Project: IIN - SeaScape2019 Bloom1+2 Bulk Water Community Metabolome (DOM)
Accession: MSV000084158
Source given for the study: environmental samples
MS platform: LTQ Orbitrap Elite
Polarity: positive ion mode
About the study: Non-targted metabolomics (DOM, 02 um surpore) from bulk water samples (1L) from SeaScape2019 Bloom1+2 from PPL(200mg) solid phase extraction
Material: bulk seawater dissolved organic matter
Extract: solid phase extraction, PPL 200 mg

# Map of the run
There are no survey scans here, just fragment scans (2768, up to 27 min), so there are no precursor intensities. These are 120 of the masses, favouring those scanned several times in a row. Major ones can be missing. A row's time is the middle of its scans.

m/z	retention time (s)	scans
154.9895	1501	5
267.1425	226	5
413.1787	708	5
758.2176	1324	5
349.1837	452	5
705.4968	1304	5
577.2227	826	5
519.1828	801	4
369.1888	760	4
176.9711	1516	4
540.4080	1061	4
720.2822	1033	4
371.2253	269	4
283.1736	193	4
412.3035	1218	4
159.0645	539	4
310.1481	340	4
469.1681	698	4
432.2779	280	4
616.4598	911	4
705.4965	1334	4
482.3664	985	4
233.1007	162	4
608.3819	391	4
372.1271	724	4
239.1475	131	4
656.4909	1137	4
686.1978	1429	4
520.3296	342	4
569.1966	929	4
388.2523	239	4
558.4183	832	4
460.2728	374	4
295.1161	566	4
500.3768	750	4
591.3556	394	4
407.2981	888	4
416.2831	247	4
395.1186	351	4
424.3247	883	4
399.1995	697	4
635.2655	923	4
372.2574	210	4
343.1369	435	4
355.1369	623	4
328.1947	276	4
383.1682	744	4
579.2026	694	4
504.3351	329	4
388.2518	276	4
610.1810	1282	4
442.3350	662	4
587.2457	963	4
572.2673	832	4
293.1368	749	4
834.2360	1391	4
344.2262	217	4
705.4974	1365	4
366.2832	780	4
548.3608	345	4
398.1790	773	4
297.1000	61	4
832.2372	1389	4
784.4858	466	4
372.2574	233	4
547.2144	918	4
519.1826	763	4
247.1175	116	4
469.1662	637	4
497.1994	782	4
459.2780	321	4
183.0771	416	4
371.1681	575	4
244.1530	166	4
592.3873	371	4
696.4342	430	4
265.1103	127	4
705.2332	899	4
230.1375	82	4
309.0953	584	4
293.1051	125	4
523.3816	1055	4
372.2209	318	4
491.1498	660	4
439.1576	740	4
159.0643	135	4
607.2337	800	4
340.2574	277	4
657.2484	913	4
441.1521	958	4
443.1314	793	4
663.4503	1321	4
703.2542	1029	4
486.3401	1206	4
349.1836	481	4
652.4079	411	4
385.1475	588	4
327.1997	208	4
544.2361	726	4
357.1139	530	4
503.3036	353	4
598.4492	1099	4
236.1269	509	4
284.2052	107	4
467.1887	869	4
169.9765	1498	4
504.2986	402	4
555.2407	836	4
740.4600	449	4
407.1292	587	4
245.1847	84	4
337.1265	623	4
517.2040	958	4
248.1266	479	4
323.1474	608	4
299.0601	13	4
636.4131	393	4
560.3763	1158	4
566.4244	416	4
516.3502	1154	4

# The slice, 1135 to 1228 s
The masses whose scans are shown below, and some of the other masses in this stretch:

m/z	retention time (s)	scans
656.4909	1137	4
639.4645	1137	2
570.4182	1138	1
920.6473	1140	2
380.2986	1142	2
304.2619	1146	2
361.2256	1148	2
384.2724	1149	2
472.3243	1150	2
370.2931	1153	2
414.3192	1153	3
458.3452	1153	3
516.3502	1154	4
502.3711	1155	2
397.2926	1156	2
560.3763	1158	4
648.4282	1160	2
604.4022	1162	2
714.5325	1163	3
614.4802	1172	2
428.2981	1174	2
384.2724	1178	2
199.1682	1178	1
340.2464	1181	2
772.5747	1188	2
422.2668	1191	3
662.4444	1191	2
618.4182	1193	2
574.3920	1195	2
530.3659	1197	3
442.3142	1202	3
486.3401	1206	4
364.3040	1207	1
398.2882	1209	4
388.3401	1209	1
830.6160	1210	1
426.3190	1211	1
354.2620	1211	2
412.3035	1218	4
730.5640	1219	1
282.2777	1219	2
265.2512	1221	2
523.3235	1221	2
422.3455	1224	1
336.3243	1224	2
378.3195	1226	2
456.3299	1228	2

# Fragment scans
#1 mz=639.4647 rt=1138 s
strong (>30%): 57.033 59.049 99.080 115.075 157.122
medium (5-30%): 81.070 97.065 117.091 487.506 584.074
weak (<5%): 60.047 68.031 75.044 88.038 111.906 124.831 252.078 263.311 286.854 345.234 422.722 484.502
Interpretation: Tentative composition C33H67O11+. (p = 0.66). Likely class: Organooxygen compounds.
Peak formulas, by exact mass:
157.122 = C9H17O2+
117.091 = C6H13O2+
115.075 = C6H11O2+
99.080 = C6H11O+
97.065 = C6H9O+
81.070 = C6H9+
75.044 = C3H7O2+
59.049 = C3H7O+
57.033 = C3H5O+
Ranked candidates:
PPG (11), CC(O)COC(C)COC(C)COC(C)COC(C)COC(C)COC(C)COC(C)COC(C)COC(C)COC(C)CO as [M+H-H2O]+ (0.08)
C=CCOCC(C)OCC(C)OCC(C)OCC(C)OCC(C)OCC(C)OCC(C)OCC(C)OCC(C)OCC(C)O as [M+H]+ (in silico) (0.06)
C=CCOC(C)COC(C)COC(C)COC(C)COC(C)COC(C)COC(C)COC(C)COC(C)COC(C)CO as [M+H]+ (in silico) (0.06)
none of these (0.80)

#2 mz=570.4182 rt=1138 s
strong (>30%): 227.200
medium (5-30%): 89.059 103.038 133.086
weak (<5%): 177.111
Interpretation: [M+NH4]+ of C28H56O10; probably CCCCCCCCCCCC(=O)OCCOCCOCCOCCOCCOCCOCCOCCO or a near isomer. (p = 0.74). Likely class: Fatty Acyls.
Peak formulas, by exact mass:
227.200 = C14H27O2+
133.086 = C6H13O3+
103.038 = C4H7O3+
89.059 = C4H9O2+

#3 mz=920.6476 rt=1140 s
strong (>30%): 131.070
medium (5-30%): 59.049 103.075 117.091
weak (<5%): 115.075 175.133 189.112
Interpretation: Tentative composition C45H94NO17+. (p = 0.66).
Peak formulas, by exact mass:
131.070 = C6H11O3+
117.091 = C6H13O2+
103.075 = C5H11O2+
59.049 = C3H7O+
Ranked candidates for C45H90O17 [M+NH4]+:
CC(O)COC(C)COC(C)COC(C)COC(C)COC(C)COC(C)COC(C)COC(C)COC(C)COC(C)COC(C)COC(C)COC(C)COC(C)C(=O)O (in silico) (0.12)
CC(O)COC(C)COC(C)COC(C)COC(C)COC(C)COC(C)COC(C)COC(C)COC(C)COC(C)COC(C)COC(C)COC(C)COCCC(=O)O (0.05)
none of these (0.83)

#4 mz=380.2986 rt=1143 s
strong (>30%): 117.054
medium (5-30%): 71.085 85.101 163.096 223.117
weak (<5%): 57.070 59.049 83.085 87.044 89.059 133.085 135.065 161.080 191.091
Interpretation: Tentatively methyl 2-[2-[2-(2-decoxyethoxy)ethoxy]ethoxy]acetate, CCCCCCCCCCOCCOCCOCCOCC(=O)OC or a related isomer (C19H38O6, [M+NH4]+). (p = 0.52).
Peak formulas, by exact mass:
223.117 = C9H19O6+ (loss of C10H23N)
163.096 = C7H15O4+
161.080 = C7H13O4+
117.054 = C5H9O3+
85.101 = C6H13+
71.085 = C5H11+

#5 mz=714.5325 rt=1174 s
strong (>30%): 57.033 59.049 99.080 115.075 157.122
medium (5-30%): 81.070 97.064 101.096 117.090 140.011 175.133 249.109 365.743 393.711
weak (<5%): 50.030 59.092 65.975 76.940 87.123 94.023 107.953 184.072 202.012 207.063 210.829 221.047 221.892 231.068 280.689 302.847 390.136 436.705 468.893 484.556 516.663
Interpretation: Tentative composition C36H76NO12+. (p = 0.57).
Peak formulas, by exact mass:
175.133 = C9H19O3+
157.122 = C9H17O2+
117.090 = C6H13O2+
115.075 = C6H11O2+
101.096 = C6H13O+
99.080 = C6H11O+
97.064 = C6H9O+
81.070 = C6H9+
59.049 = C3H7O+
57.033 = C3H5O+
Ranked candidates for C36H72O12 [M+NH4]+:
C=CCOCC(C)OCC(C)OCC(C)OCC(C)OCC(C)OCC(C)OCC(C)OCC(C)OCC(C)OCC(C)OCC(C)O (in silico) (0.14)
none of these (0.86)

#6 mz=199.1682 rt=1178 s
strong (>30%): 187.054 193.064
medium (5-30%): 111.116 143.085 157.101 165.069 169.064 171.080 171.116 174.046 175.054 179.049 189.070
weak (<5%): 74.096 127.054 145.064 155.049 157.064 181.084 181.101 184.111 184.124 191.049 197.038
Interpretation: Tentative composition C12H23O2+. The call may need more than this one scan.

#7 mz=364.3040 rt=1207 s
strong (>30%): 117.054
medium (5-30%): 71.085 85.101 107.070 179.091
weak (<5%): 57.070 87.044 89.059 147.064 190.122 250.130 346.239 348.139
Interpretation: Tentatively methyl 2-[2-(2-dodecoxyethoxy)ethoxy]acetate, CCCCCCCCCCCCOCCOCCOCC(=O)OC or a related isomer (C19H38O5, [M+NH4]+). (p = 0.53).
Peak formulas, by exact mass:
179.091 = C7H15O5+ (loss of C12H27N)
147.064 = C6H11O4+
117.054 = C5H9O3+
107.070 = C4H11O3+
85.101 = C6H13+
71.085 = C5H11+
57.070 = C4H9+

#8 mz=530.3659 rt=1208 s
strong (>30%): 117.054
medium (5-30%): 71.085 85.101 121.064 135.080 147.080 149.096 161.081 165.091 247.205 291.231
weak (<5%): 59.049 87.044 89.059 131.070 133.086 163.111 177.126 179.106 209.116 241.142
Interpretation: Tentatively CCCCCCCCCc1ccc(OCCOCCOCCOCCOCCOCC(=O)OC)cc1 or a related isomer (C28H48O8, [M+NH4]+). (p = 0.52).
Peak formulas, by exact mass:
291.231 = C19H31O2+
247.205 = C17H27O+
209.116 = C12H17O3+
165.091 = C10H13O2+
161.081 = C7H13O4+
149.096 = C10H13O+
147.080 = C10H11O+
135.080 = C9H11O+
121.064 = C8H9O+
117.054 = C5H9O3+
85.101 = C6H13+
71.085 = C5H11+
Ranked candidates for C28H48O8 [M+NH4]+:
CCCCCCCCCc1ccc(OCCOCCOCCOCCOCCOCC(=O)OC)cc1 (0.27)
CCCCCCC(C)(C)c1ccc(OCCOCCOCCOCCOCCOCC(=O)OC)cc1 (in silico) (0.09)
none of these (0.64)

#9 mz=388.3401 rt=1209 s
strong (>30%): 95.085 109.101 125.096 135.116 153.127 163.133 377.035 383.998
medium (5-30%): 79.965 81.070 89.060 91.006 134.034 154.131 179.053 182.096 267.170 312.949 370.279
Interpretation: Tentative composition C22H46NO4+. (p = 0.81).
Peak formulas, by exact mass:
163.133 = C8H19O3+
153.127 = C10H17O+
135.116 = C10H15+
125.096 = C8H13O+
109.101 = C8H13+
95.085 = C7H11+
81.070 = C6H9+
Ranked candidates for C22H42O4 [M+NH4]+:
2-hydroxy myristic acid-C8:0, CCCCCCCCCCCC(CC(=O)O)OC(=O)CCCCCCC (0.05)
3-acetyloxyicosanoic acid, CCCCCCCCCCCCCCCCCC(CC(=O)O)OC(C)=O (0.05)
10-dodecanoyloxydecanoic acid, CCCCCCCCCCCC(=O)OCCCCCCCCCC(=O)O (0.04)
none of these (0.86)

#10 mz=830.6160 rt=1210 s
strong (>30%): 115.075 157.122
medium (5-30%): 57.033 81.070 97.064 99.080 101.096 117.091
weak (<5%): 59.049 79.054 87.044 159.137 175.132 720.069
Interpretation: Tentative composition C42H88NO14+. (p = 0.63).
Peak formulas, by exact mass:
157.122 = C9H17O2+
117.091 = C6H13O2+
115.075 = C6H11O2+
101.096 = C6H13O+
99.080 = C6H11O+
97.064 = C6H9O+
81.070 = C6H9+
57.033 = C3H5O+
Ranked candidates for C42H84O14 [M+NH4]+:
C=CCOCC(C)OCC(C)OCC(C)OCC(C)OCC(C)OCC(C)OCC(C)OCC(C)OCC(C)OCC(C)OCC(C)OCC(C)OCC(C)O (in silico) (0.15)
none of these (0.85)

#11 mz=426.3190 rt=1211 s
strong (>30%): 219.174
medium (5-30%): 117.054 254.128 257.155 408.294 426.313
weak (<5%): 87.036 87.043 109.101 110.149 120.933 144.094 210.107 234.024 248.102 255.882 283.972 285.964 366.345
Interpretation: Ion formula C24H44NO5+; adduct and structure open. This scan alone may not settle the call. (p = 0.93).
Peak formulas, by exact mass:
219.174 = C15H23O+
117.054 = C5H9O3+

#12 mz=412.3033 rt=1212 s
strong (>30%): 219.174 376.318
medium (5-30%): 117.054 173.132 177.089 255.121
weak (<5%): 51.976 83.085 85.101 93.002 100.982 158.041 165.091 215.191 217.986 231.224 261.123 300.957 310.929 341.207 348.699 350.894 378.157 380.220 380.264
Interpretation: Tentative composition C23H42NO5+. This scan alone may not settle the call. (p = 0.75).
Peak formulas, by exact mass:
255.121 = C13H19O5+ (loss of C10H23N)
219.174 = C15H23O+ (loss of C8H19NO4)
173.132 = C13H17+
117.054 = C5H9O3+

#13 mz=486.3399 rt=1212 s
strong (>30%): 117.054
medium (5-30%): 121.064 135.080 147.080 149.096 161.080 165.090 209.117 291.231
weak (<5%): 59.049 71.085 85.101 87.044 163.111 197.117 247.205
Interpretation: Tentatively CCCCCCCCCc1ccc(OCCOCCOCCOCCOCC(=O)OC)cc1 or a related isomer (C26H44O7, [M+NH4]+). (p = 0.52).
Peak formulas, by exact mass:
291.231 = C19H31O2+ (loss of C7H17NO5)
209.117 = C12H17O3+
197.117 = C11H17O3+
165.090 = C10H13O2+
161.080 = C7H13O4+
149.096 = C10H13O+
147.080 = C10H11O+
135.080 = C9H11O+
121.064 = C8H9O+
117.054 = C5H9O3+
85.101 = C6H13+
71.085 = C5H11+
Ranked candidates for C26H44O7 [M+NH4]+:
CCCCCCCCCc1ccc(OCCOCCOCCOCCOCC(=O)OC)cc1 (0.27)
none of these (0.73)

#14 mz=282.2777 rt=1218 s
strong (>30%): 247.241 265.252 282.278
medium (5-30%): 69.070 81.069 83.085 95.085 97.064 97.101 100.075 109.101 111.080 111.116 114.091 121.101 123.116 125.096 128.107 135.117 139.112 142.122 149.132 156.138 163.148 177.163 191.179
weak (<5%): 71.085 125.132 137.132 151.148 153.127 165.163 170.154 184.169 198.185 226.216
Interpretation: Tentatively the lipid FA 18:1 amide (C18H35NO, [M+H]+). (p = 0.53).
Peak formulas, by exact mass:
282.278 = C18H36NO+ precursor
265.252 = C18H33O+ (loss of NH3)
247.241 = C18H31+ (loss of H2O + NH3)
226.216 = C14H28NO+ (loss of C4H8)
198.185 = C12H24NO+ (loss of C6H12)
184.169 = C11H22NO+ (loss of C7H14)
170.154 = C10H20NO+ (loss of C8H16)
165.163 = C12H21+ (loss of C6H15NO)
156.138 = C9H18NO+ (loss of C9H18)
153.127 = C10H17O+ (loss of C8H19N)
151.148 = C11H19+ (loss of C7H17NO)
149.132 = C11H17+
142.122 = C8H16NO+ (loss of C10H20)
139.112 = C9H15O+ (loss of C9H21N)
137.132 = C10H17+ (loss of C8H19NO)
135.117 = C10H15+
128.107 = C7H14NO+ (loss of C11H22)
125.132 = C9H17+ (loss of C9H19NO)
125.096 = C8H13O+ (loss of C10H23N)
123.116 = C9H15+ (loss of C9H21NO)
121.101 = C9H13+
114.091 = C6H12NO+ (loss of C12H24)
111.116 = C8H15+ (loss of C10H21NO)
111.080 = C7H11O+ (loss of C11H25N)
109.101 = C8H13+ (loss of C10H23NO)
100.075 = C5H10NO+ (loss of C13H26)
97.101 = C7H13+ (loss of C11H23NO)
97.064 = C6H9O+ (loss of C12H27N)
95.085 = C7H11+ (loss of C11H25NO)
83.085 = C6H11+ (loss of C12H25NO)
81.069 = C6H9+
71.085 = C5H11+
69.070 = C5H9+

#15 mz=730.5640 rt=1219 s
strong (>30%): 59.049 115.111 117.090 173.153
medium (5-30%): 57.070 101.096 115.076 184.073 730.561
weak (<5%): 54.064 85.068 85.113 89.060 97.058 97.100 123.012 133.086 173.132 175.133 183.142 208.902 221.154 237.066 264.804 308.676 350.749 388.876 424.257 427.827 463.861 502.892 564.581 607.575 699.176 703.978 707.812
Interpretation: C37H80NO12+; most likely C37H76O12 as [M+NH4]+. No structure assigned. (p = 0.85). Likely class: Organooxygen compounds.
Peak formulas, by exact mass:
730.561 = C37H80NO12+ precursor
173.153 = C10H21O2+
173.132 = C13H17+
117.090 = C6H13O2+
115.111 = C7H15O+
115.076 = C6H11O2+
101.096 = C6H13O+
59.049 = C3H7O+
57.070 = C4H9+
Ranked candidates for C37H76O12 [M+NH4]+:
CCCCOCC(C)OCC(C)OCC(C)OCC(C)OCC(C)OCC(C)OCC(C)OCC(C)OCC(C)OCC(C)OCC(C)O (0.35)
CCCCOC(C)COC(C)COC(C)COC(C)COC(C)COC(C)COC(C)COC(C)COC(C)COC(C)COC(C)CO (0.20)
CCCCOCCCOCCCOCCCOCCCOCCCOCCCOCCCOCCCOCCCOCCCOCCCO (0.03)
none of these (0.42)

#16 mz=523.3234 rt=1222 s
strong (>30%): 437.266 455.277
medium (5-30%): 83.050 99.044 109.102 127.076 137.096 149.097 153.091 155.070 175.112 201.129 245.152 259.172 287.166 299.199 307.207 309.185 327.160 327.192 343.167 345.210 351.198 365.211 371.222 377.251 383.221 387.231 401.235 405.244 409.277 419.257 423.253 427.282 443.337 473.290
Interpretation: C29H47O8+; most likely C29H46O8 as [M+H]+. No structure assigned. (p = 0.86).
Peak formulas, by exact mass:
455.277 = C28H39O5+
437.266 = C28H37O4+
427.282 = C27H39O4+
419.257 = C28H35O3+
409.277 = C20H41O8+ (loss of C9H6)
377.251 = C19H37O7+ (loss of C10H10O)
299.199 = C20H27O2+
245.152 = C16H21O2+
155.070 = C8H11O3+
153.091 = C9H13O2+
137.096 = C9H13O+
109.102 = C8H13+
99.044 = C5H7O2+
83.050 = C5H7O+

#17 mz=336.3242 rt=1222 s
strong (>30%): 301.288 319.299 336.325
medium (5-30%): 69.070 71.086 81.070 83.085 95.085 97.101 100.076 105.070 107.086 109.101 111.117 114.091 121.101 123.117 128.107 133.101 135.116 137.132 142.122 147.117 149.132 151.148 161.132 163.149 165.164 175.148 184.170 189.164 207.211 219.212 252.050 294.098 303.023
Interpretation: Tentatively the lipid FA 22:2 amide (C22H41NO, [M+H]+). (p = 0.78).
Peak formulas, by exact mass:
336.325 = C22H42NO+ precursor
319.299 = C22H39O+ (loss of NH3)
301.288 = C22H37+ (loss of H2O + NH3)
175.148 = C13H19+
165.164 = C12H21+ (loss of C10H21NO)
161.132 = C12H17+
151.148 = C11H19+ (loss of C11H23NO)
149.132 = C11H17+ (loss of C11H25NO)
147.117 = C11H15+
142.122 = C8H16NO+ (loss of C14H26)
137.132 = C10H17+ (loss of C12H25NO)
135.116 = C10H15+
133.101 = C10H13+
128.107 = C7H14NO+
123.117 = C9H15+
121.101 = C9H13+
114.091 = C6H12NO+
111.117 = C8H15+
109.101 = C8H13+
107.086 = C8H11+
105.070 = C8H9+
100.076 = C5H10NO+
97.101 = C7H13+
95.085 = C7H11+
83.085 = C6H11+
81.070 = C6H9+
71.086 = C5H11+
69.070 = C5H9+

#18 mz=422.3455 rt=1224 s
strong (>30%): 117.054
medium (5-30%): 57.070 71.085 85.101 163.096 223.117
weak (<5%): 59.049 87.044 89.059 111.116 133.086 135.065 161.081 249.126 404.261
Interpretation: Tentatively methyl 2-[2-[2-(2-tridecoxyethoxy)ethoxy]ethoxy]acetate, CCCCCCCCCCCCCOCCOCCOCCOCC(=O)OC or a related isomer (C22H44O6, [M+NH4]+). (p = 0.61). Likely class: Carboxylic acids and derivatives.
Peak formulas, by exact mass:
223.117 = C9H19O6+ (loss of C13H29N)
163.096 = C7H15O4+
117.054 = C5H9O3+
85.101 = C6H13+
71.085 = C5H11+
57.070 = C4H9+

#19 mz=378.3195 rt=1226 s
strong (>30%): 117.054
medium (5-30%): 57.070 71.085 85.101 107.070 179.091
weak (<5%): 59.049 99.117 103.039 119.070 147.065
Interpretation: Tentatively methyl 2-[2-(2-tridecoxyethoxy)ethoxy]acetate, CCCCCCCCCCCCCOCCOCCOCC(=O)OC or a related isomer (C20H40O5, [M+NH4]+). (p = 0.53).
Peak formulas, by exact mass:
179.091 = C7H15O5+ (loss of C13H29N)
117.054 = C5H9O3+
107.070 = C4H11O3+
85.101 = C6H13+
71.085 = C5H11+
57.070 = C4H9+

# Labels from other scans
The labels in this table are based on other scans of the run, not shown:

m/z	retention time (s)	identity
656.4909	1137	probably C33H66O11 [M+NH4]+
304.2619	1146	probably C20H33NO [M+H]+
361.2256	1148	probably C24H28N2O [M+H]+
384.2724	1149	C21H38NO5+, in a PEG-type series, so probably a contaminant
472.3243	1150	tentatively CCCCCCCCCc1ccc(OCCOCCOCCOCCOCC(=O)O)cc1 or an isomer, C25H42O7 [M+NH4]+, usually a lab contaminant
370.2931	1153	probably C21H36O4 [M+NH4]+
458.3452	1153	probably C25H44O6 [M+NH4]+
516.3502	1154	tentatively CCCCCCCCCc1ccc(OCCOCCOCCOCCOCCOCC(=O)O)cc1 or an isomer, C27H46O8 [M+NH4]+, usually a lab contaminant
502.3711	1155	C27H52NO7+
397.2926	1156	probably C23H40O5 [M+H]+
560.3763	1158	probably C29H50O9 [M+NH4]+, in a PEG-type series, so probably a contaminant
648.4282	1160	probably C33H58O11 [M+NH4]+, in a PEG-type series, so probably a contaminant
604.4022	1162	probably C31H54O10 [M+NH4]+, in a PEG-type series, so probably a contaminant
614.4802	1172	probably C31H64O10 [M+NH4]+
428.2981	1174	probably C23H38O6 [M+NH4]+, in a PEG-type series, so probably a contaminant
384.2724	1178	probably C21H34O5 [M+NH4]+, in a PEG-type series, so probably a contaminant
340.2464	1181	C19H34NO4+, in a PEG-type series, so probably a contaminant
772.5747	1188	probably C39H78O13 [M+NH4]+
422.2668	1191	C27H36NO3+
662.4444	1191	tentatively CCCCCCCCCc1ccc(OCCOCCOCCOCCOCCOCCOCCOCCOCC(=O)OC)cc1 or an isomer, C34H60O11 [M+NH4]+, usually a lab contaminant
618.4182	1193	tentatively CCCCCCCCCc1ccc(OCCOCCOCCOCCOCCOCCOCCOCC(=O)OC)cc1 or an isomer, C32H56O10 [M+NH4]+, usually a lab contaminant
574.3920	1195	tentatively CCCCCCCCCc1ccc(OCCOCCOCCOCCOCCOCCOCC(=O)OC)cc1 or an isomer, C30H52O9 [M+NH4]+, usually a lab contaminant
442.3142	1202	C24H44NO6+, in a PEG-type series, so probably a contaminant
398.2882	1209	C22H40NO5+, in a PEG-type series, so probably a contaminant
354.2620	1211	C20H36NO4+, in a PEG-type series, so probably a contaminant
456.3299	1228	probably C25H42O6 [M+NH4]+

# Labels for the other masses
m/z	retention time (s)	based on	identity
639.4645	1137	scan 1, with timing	probably [M+H]+ of the molecule that gives 656.4909 (C33H66O11)
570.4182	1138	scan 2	likely CCCCCCCCCCCC(=O)OCCOCCOCCOCCOCCOCCOCCOCCO or an isomer, C28H56O10 [M+NH4]+, usually a lab contaminant
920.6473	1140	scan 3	tentatively C45H94NO17+
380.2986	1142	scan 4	tentatively methyl 2-[2-[2-(2-decoxyethoxy)ethoxy]ethoxy]acetate or an isomer, C19H38O6 [M+NH4]+, usually a lab contaminant
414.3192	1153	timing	probably [M+NH4]+ of the molecule that gives 397.2926 (C23H40O5)
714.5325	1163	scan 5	tentatively C36H76NO12+
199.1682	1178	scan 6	tentatively C12H23O2+
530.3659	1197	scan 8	tentatively CCCCCCCCCc1ccc(OCCOCCOCCOCCOCCOCC(=O)OC)cc1 or an isomer, C28H48O8 [M+NH4]+, usually a lab contaminant
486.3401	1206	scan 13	tentatively CCCCCCCCCc1ccc(OCCOCCOCCOCCOCC(=O)OC)cc1 or an isomer, C26H44O7 [M+NH4]+, usually a lab contaminant
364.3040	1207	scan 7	tentatively methyl 2-[2-(2-dodecoxyethoxy)ethoxy]acetate or an isomer, C19H38O5 [M+NH4]+, usually a lab contaminant
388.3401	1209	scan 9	tentatively C22H46NO4+
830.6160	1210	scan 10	tentatively C42H88NO14+
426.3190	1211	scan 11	probably C24H44NO5+
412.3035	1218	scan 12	tentatively C23H42NO5+
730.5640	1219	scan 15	probably C37H76O12 [M+NH4]+
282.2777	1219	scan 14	tentatively FA 18:1 amide, C18H35NO [M+H]+, usually a lab contaminant
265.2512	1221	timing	probably [M+H-NH3]+ of the molecule that gives 282.2777 (tentatively FA 18:1 amide), usually a lab contaminant
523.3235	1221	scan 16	probably C29H46O8 [M+H]+
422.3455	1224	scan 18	tentatively methyl 2-[2-[2-(2-tridecoxyethoxy)ethoxy]ethoxy]acetate or an isomer, C22H44O6 [M+NH4]+, usually a lab contaminant
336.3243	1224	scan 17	tentatively FA 22:2 amide, C22H41NO [M+H]+, usually a lab contaminant
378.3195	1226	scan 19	tentatively methyl 2-[2-(2-tridecoxyethoxy)ethoxy]acetate or an isomer, C20H40O5 [M+NH4]+, usually a lab contaminant

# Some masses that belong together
- At 1137 s, 2 masses probably come from one molecule, C33H66O11: 656.4909 [M+NH4]+ and 639.4645 [M+H]+.
- At 1156 s, 2 masses probably come from one molecule, C23H40O5: 397.2926 [M+H]+ and 414.3192 [M+NH4]+.
- At 1219 s, 2 masses probably come from one molecule, tentatively FA 18:1 amide (C18H35NO), usually a lab contaminant: 282.2777 [M+H]+ and 265.2512 [M+H-NH3]+.